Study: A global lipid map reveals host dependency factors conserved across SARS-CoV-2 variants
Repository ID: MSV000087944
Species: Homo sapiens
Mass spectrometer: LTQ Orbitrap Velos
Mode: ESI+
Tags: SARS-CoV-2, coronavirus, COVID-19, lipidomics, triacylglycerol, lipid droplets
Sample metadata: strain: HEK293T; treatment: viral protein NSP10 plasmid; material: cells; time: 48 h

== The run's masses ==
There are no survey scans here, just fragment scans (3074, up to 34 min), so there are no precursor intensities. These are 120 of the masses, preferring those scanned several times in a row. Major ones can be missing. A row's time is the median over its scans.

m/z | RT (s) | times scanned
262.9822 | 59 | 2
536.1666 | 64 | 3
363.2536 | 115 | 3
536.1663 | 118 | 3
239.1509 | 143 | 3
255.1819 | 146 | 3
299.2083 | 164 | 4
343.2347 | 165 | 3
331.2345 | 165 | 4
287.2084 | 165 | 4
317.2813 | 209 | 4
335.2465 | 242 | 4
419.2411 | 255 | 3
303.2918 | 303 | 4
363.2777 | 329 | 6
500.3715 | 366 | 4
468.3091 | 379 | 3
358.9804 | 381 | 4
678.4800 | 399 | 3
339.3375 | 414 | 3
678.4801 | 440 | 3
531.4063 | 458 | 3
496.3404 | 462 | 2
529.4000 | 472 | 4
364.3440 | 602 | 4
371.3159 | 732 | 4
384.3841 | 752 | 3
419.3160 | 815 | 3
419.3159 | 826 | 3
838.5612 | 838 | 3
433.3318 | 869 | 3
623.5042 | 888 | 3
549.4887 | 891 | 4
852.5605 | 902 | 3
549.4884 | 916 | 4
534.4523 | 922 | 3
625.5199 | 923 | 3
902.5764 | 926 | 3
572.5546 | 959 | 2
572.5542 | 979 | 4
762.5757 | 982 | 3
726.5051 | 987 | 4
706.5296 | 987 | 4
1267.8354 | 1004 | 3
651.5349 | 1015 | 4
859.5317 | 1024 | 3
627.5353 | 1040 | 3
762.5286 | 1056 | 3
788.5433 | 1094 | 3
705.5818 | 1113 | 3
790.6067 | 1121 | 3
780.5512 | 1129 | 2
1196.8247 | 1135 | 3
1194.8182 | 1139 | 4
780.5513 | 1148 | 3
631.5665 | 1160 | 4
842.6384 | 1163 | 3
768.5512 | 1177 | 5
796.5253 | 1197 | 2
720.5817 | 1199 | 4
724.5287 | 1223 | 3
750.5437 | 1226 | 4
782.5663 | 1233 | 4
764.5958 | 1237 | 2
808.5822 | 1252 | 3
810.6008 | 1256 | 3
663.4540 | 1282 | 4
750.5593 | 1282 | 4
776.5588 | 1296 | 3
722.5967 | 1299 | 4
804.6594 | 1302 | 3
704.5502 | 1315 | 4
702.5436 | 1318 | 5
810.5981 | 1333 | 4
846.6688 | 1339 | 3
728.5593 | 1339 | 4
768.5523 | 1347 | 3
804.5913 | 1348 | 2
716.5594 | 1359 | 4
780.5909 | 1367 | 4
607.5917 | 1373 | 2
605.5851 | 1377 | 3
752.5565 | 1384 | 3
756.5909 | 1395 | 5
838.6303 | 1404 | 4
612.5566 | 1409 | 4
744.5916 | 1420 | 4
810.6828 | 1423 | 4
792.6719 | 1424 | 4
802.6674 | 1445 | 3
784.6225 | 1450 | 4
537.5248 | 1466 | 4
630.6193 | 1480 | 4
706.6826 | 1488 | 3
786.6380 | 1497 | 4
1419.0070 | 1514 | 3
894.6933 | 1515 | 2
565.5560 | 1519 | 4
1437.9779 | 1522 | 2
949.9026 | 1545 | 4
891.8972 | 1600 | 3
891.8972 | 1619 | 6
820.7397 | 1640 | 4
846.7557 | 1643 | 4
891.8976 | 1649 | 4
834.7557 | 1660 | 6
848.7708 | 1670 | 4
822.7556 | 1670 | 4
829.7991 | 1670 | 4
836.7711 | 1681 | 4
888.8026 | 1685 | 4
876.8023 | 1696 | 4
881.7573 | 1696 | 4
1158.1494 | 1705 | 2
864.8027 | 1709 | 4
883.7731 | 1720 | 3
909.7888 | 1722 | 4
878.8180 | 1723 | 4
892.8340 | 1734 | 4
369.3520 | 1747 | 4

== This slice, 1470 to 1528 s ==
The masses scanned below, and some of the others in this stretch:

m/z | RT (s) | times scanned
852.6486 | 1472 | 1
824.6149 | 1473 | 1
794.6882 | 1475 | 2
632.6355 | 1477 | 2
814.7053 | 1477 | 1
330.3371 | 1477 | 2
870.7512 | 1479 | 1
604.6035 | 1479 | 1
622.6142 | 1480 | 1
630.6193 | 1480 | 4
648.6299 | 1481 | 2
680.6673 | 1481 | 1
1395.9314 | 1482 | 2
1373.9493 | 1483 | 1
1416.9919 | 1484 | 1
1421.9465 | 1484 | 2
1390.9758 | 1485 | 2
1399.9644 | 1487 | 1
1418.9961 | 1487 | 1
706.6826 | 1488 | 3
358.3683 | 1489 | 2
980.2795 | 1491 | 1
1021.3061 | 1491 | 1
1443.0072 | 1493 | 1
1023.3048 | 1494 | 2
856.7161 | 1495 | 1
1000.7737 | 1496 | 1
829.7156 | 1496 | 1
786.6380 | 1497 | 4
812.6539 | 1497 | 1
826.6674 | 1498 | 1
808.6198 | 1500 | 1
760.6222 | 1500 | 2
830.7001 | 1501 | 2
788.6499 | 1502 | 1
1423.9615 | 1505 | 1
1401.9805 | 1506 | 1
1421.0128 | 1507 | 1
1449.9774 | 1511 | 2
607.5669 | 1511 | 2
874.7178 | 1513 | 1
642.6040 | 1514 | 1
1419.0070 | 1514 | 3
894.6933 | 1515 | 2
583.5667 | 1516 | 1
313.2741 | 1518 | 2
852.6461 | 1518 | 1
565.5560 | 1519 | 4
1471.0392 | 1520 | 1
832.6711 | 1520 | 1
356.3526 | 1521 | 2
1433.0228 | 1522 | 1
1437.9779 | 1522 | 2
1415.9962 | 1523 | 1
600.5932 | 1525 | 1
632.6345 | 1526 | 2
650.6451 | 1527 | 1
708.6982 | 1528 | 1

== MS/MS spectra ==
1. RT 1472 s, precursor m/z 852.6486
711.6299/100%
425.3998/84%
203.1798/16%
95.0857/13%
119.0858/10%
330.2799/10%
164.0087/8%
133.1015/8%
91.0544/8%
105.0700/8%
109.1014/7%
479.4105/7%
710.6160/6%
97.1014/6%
Level 3: PE 44:4 | C49H90NO8P | [M+H]+.
Peaks: 91.0544: C7H7+; 95.0857: C7H11+; 97.1014: C7H13+; 105.0700: C8H9+; 109.1014: C8H13+; 119.0858: C9H11+; 133.1015: C10H13+; 203.1798: C15H23+; 330.2799: C22H36NO+; 425.3998: C27H53O3+; 479.4105: C30H55O4+; 711.6299: C47H83O4+

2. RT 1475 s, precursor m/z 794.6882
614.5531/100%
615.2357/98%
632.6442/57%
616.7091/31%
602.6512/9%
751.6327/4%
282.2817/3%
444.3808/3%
Composition C48H92NO7+; not identified further. This scan alone may not settle the call.

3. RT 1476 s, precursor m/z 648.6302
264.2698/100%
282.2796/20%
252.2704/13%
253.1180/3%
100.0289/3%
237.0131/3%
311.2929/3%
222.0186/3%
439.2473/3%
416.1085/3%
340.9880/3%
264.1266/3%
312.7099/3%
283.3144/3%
ceramide; Cer 18:1;O2/24:1; C42H81NO3; [M+H]+.
Peaks: 264.2698: C18H34N+; 282.2796: C18H36NO+

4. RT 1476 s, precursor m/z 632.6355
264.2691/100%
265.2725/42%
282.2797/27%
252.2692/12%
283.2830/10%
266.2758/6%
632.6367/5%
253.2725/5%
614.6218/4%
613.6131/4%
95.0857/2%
The fragments point to ceramide: Cer 18:1;O2/24:0, C42H83NO3, [M+H-H2O]+.
Peaks: 252.2692: C17H34N+; 264.2691: C18H34N+; 282.2797: C18H36NO+; 632.6367: C42H82NO2+ precursor

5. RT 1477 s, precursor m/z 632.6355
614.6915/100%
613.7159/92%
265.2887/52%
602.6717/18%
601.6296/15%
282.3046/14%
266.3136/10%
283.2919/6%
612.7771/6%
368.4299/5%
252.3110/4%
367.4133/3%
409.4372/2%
Composition C42H82NO2+; not identified further. This scan alone may not settle the call. Some main peaks are unassigned, so the spectrum may be mixed.

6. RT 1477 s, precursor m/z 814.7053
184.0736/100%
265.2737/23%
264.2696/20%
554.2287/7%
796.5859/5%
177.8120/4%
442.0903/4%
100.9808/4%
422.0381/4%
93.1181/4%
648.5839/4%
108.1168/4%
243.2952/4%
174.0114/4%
A weak lead: CerP 48:1;O2, C48H96NO6P, [M+H]+.
Peaks: 184.0736: C5H15NO4P+; 264.2696: C18H34N+

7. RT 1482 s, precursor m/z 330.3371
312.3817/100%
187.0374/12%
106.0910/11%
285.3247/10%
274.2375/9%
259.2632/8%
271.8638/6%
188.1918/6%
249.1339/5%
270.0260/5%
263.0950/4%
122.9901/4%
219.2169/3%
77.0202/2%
Ion formula probably C20H44NO2+. Some main peaks are unassigned, so the spectrum may be mixed.

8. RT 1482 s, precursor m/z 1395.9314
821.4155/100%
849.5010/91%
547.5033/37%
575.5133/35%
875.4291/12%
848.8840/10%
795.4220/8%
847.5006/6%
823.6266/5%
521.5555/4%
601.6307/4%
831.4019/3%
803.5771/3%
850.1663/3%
Ion formula probably C75H138NaO17P2+. This scan alone may not settle the call. Some main peaks are unassigned, so the spectrum may be mixed.

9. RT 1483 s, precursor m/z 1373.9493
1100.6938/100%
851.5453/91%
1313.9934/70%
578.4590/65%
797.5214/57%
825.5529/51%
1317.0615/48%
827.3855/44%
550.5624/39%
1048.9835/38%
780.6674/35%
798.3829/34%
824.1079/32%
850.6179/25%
Ion formula probably C75H139O17P2+. Another ion of the same compound would help confirm this.

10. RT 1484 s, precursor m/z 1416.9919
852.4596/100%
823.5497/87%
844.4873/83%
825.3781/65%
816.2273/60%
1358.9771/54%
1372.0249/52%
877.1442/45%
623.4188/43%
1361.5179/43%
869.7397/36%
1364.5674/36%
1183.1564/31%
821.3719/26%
Ion formula probably C77H144NO17P2+. This scan alone may not settle the call. Some main peaks are unassigned, so the spectrum may be mixed.

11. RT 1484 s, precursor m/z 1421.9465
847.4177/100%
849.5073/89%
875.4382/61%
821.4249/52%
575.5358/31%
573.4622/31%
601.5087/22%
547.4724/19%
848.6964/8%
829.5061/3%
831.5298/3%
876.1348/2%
Ion formula probably C77H140NaO17P2+. Another ion of the same compound would help confirm this. Some main peaks are unassigned, so the spectrum may be mixed.

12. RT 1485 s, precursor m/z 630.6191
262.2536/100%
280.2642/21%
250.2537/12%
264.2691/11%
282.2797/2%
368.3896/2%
Composition C42H80NO2+; not identified further. Likely class: Fatty Acyls.
Peaks: 250.2537: C17H32N+; 262.2536: C18H32N+; 264.2691: C18H34N+; 280.2642: C18H34NO+

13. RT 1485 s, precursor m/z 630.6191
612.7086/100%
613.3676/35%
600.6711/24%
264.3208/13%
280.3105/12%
Reads as inorganic or metal-containing ion.

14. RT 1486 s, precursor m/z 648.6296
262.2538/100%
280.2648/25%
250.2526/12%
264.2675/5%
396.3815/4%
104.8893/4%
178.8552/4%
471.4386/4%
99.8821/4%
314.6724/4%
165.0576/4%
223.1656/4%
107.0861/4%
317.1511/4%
Ion C42H82NO3+, likely [M+H]+ of C42H81NO3; structure open. This scan alone may not settle the call.
Peaks: 107.0861: C8H11+; 250.2526: C17H32N+; 262.2538: C18H32N+; 280.2648: C18H34NO+

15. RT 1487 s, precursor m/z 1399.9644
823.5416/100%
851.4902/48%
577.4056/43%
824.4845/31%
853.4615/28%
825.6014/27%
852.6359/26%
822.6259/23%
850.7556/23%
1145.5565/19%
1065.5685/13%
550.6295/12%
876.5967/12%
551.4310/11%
Ion formula probably C77H141O17P2+. Another ion of the same compound would help confirm this. Some main peaks are unassigned, so the spectrum may be mixed.

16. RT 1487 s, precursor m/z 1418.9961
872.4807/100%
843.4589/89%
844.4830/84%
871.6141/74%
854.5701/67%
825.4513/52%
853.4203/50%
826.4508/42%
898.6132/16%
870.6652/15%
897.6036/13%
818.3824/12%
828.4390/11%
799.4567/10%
Ion formula probably C77H144NO17P2+. What was isolated is the M+2 isotope of that ion.

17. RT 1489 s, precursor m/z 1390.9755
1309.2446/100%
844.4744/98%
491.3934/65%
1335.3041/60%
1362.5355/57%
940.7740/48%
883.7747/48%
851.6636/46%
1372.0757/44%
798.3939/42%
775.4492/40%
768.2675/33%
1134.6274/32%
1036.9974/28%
Ion formula probably C75H142NO17P2+. This scan alone may not settle the call.

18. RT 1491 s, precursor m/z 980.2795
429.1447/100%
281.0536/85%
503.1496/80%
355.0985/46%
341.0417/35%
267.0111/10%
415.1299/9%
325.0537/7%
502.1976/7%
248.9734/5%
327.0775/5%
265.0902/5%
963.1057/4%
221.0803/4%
Reads as siloxane background ion. This scan alone may not settle the call.

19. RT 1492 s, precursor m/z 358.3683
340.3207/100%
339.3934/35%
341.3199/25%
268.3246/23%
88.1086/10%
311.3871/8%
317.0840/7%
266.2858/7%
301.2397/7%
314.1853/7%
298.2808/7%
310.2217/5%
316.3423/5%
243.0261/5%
Ion formula probably C22H48NO2+. Some main peaks are unassigned, so the spectrum may be mixed.

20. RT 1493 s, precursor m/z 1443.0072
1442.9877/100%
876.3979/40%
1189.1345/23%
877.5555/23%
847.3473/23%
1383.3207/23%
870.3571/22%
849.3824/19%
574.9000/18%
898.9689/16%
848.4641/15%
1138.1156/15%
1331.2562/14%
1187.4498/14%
Ion formula probably C79H146NO17P2+. Some main peaks are unassigned, so the spectrum may be mixed.

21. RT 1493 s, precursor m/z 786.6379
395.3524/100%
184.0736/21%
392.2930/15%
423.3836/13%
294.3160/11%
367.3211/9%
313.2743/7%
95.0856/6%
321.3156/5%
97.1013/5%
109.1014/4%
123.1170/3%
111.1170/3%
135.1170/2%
A weak lead: PE O-40:2, C45H88NO7P, [M+H]+.
Peaks: 95.0856: C7H11+; 97.1013: C7H13+; 184.0736: C5H15NO4P+; 294.3160: C20H40N+; 313.2743: C19H37O3+; 321.3156: C22H41O+; 367.3211: C23H43O3+; 392.2930: C20H43NO4P+; 395.3524: C25H47O3+; 423.3836: C27H51O3+

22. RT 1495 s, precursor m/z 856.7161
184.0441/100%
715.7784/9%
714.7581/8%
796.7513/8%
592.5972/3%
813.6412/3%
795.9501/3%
Ion formula probably C50H99NO7P+. This scan alone may not settle the call.

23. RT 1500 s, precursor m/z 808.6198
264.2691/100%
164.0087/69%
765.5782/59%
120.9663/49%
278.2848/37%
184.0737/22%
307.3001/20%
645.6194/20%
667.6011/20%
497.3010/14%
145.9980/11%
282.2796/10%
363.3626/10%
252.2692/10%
Elutes with scan 21, and together they fit one molecule, C45H88NO7P, as [M+H]+ there and [M+Na]+ here. The ion is then C45H88NNaO7P+.
Peaks: 145.9980: C2H6NNaO3P+; 164.0087: C2H8NNaO4P+; 252.2692: C17H34N+; 264.2691: C18H34N+; 278.2848: C19H36N+; 282.2796: C18H36NO+; 307.3001: C21H39O+; 363.3626: C25H47O+; 497.3010: C25H47NaO6P+; 645.6194: C43H81O3+; 667.6011: C43H80NaO3+; 765.5782: C43H83NaO7P+ (C2H5N lost)

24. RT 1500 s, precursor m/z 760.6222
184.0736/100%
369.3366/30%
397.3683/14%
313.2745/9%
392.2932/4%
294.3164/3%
[M+H]+ of PC O-35:1, C43H86NO7P (rule-based lipid annotation).
Peaks: 184.0736: C5H15NO4P+; 313.2745: C19H37O3+; 369.3366: C23H45O3+; 397.3683: C25H49O3+

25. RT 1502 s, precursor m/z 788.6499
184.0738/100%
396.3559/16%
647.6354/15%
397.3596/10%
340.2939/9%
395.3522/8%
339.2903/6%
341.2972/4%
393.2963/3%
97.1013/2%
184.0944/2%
Formula only (level 4): ion C45H91NO7P+; adduct uncertain.
Peaks: 184.0738: C5H15NO4P+; 339.2903: C21H39O3+; 395.3522: C25H47O3+; 647.6354: C43H83O3+

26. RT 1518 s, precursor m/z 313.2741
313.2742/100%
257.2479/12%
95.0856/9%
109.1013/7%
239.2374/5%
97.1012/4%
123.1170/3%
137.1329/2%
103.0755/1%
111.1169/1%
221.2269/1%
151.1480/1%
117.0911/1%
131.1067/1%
Composition C19H37O3+; not identified further. Likely class: Glycerolipids.
Peaks: 95.0856: C7H11+; 97.1012: C7H13+; 103.0755: C5H11O2+; 109.1013: C8H13+; 111.1169: C8H15+; 117.0911: C6H13O2+; 123.1170: C9H15+; 131.1067: C7H15O2+; 137.1329: C10H17+; 151.1480: C11H19+; 221.2269: C16H29+ (C3H8O3 lost); 239.2374: C16H31O+ (C3H6O2 lost); 257.2479: C16H33O2+ (C3H4O lost); 313.2742: C19H37O3+ precursor

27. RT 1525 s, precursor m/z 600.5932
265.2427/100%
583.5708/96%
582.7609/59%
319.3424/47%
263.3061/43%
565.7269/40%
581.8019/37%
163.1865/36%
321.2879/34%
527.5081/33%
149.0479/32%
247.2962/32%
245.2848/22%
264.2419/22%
Ion formula probably C37H78NO4+. This scan alone may not settle the call. Some main peaks are unassigned, so the spectrum may be mixed.

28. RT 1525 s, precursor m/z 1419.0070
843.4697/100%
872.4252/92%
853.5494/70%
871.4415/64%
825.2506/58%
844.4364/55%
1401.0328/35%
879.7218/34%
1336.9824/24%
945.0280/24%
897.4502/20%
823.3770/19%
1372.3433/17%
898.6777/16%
Ion formula probably C77H146NO17P2+. Some main peaks are unassigned, so the spectrum may be mixed.

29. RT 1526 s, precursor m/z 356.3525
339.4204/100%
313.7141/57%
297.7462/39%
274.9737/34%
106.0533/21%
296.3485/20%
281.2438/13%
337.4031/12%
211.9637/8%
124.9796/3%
Ion formula probably C22H46NO2+. Some main peaks are unassigned, so the spectrum may be mixed.

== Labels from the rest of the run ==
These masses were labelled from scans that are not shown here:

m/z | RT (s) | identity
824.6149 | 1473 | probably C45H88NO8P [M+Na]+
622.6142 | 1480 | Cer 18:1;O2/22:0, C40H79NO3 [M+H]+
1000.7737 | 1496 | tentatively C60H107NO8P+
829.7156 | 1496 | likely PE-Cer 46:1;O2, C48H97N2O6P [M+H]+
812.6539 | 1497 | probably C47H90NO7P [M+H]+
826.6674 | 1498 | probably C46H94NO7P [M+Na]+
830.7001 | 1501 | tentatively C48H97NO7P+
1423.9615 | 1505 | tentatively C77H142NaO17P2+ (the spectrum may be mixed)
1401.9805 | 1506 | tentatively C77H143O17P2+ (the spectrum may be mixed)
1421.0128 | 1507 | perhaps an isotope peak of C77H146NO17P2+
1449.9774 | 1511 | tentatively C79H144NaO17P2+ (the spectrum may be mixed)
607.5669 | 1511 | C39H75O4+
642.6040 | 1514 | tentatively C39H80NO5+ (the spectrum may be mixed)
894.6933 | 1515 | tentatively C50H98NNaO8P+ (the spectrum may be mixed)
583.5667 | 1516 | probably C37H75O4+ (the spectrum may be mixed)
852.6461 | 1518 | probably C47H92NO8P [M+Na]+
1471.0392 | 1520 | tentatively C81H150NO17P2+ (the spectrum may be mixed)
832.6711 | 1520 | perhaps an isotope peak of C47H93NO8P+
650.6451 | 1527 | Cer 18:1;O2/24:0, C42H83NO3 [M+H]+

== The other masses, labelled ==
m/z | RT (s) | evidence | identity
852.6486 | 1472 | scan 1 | PE 44:4, C49H90NO8P [M+H]+
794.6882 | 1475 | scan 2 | probably C48H92NO7+
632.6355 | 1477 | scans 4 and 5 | Cer 18:1;O2/24:0, C42H83NO3 [M+H-H2O]+
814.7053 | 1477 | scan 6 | tentatively CerP 48:1;O2, C48H96NO6P [M+H]+
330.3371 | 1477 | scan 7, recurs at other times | tentatively C20H44NO2+ (the spectrum may be mixed) (perhaps background, or a peak's tail)
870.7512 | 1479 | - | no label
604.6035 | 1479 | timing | probably [M+H-H2O]+ of the molecule that gives 622.6142 (Cer 18:1;O2/22:0)
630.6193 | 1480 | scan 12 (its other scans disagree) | C42H80NO2+
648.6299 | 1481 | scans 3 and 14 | Cer 18:1;O2/24:1, C42H81NO3 [M+H]+
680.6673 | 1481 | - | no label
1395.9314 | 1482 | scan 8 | tentatively C75H138NaO17P2+ (the spectrum may be mixed)
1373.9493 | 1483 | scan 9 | tentatively C75H139O17P2+
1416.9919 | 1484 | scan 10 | tentatively C77H144NO17P2+ (the spectrum may be mixed)
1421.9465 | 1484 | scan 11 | tentatively C77H140NaO17P2+ (the spectrum may be mixed)
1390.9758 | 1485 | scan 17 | tentatively C75H142NO17P2+
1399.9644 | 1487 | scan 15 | tentatively C77H141O17P2+ (the spectrum may be mixed)
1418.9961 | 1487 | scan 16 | perhaps an isotope peak of C77H144NO17P2+
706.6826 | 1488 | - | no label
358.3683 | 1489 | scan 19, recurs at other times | tentatively C22H48NO2+ (the spectrum may be mixed) (perhaps background, or a peak's tail)
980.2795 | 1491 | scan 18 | probably a siloxane background ion
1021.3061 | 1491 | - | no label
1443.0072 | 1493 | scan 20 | tentatively C79H146NO17P2+ (the spectrum may be mixed)
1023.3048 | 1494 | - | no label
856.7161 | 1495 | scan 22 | tentatively C50H99NO7P+
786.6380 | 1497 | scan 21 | tentatively PE O-40:2, C45H88NO7P [M+H]+
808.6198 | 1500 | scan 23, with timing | probably [M+Na]+ of the molecule that gives 786.6380 (tentatively PE O-40:2)
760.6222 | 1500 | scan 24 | PC O-35:1, C43H86NO7P [M+H]+
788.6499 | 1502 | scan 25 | C45H91NO7P+
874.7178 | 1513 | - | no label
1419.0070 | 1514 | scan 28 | tentatively C77H146NO17P2+ (the spectrum may be mixed)
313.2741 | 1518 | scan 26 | C19H37O3+
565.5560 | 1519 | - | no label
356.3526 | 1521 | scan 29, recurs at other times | tentatively C22H46NO2+ (the spectrum may be mixed) (perhaps background, or a peak's tail)
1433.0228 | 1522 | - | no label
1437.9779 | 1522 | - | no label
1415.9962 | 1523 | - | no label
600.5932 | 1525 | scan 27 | tentatively C37H78NO4+ (the spectrum may be mixed)
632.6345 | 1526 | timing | probably [M+H-H2O]+ of the molecule that gives 650.6451 (Cer 18:1;O2/24:0)
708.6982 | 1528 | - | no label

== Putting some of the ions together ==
- At 1480 s, 2 masses probably come from one molecule, Cer 18:1;O2/22:0 (C40H79NO3): 622.6142 [M+H]+ and 604.6035 [M+H-H2O]+.
- At 1497 s, 2 masses probably come from one molecule, tentatively PE O-40:2 (C45H88NO7P): 786.6380 [M+H]+ and 808.6198 [M+Na]+.
- At 1527 s, 2 masses probably come from one molecule, Cer 18:1;O2/24:0 (C42H83NO3): 650.6451 [M+H]+ and 632.6345 [M+H-H2O]+.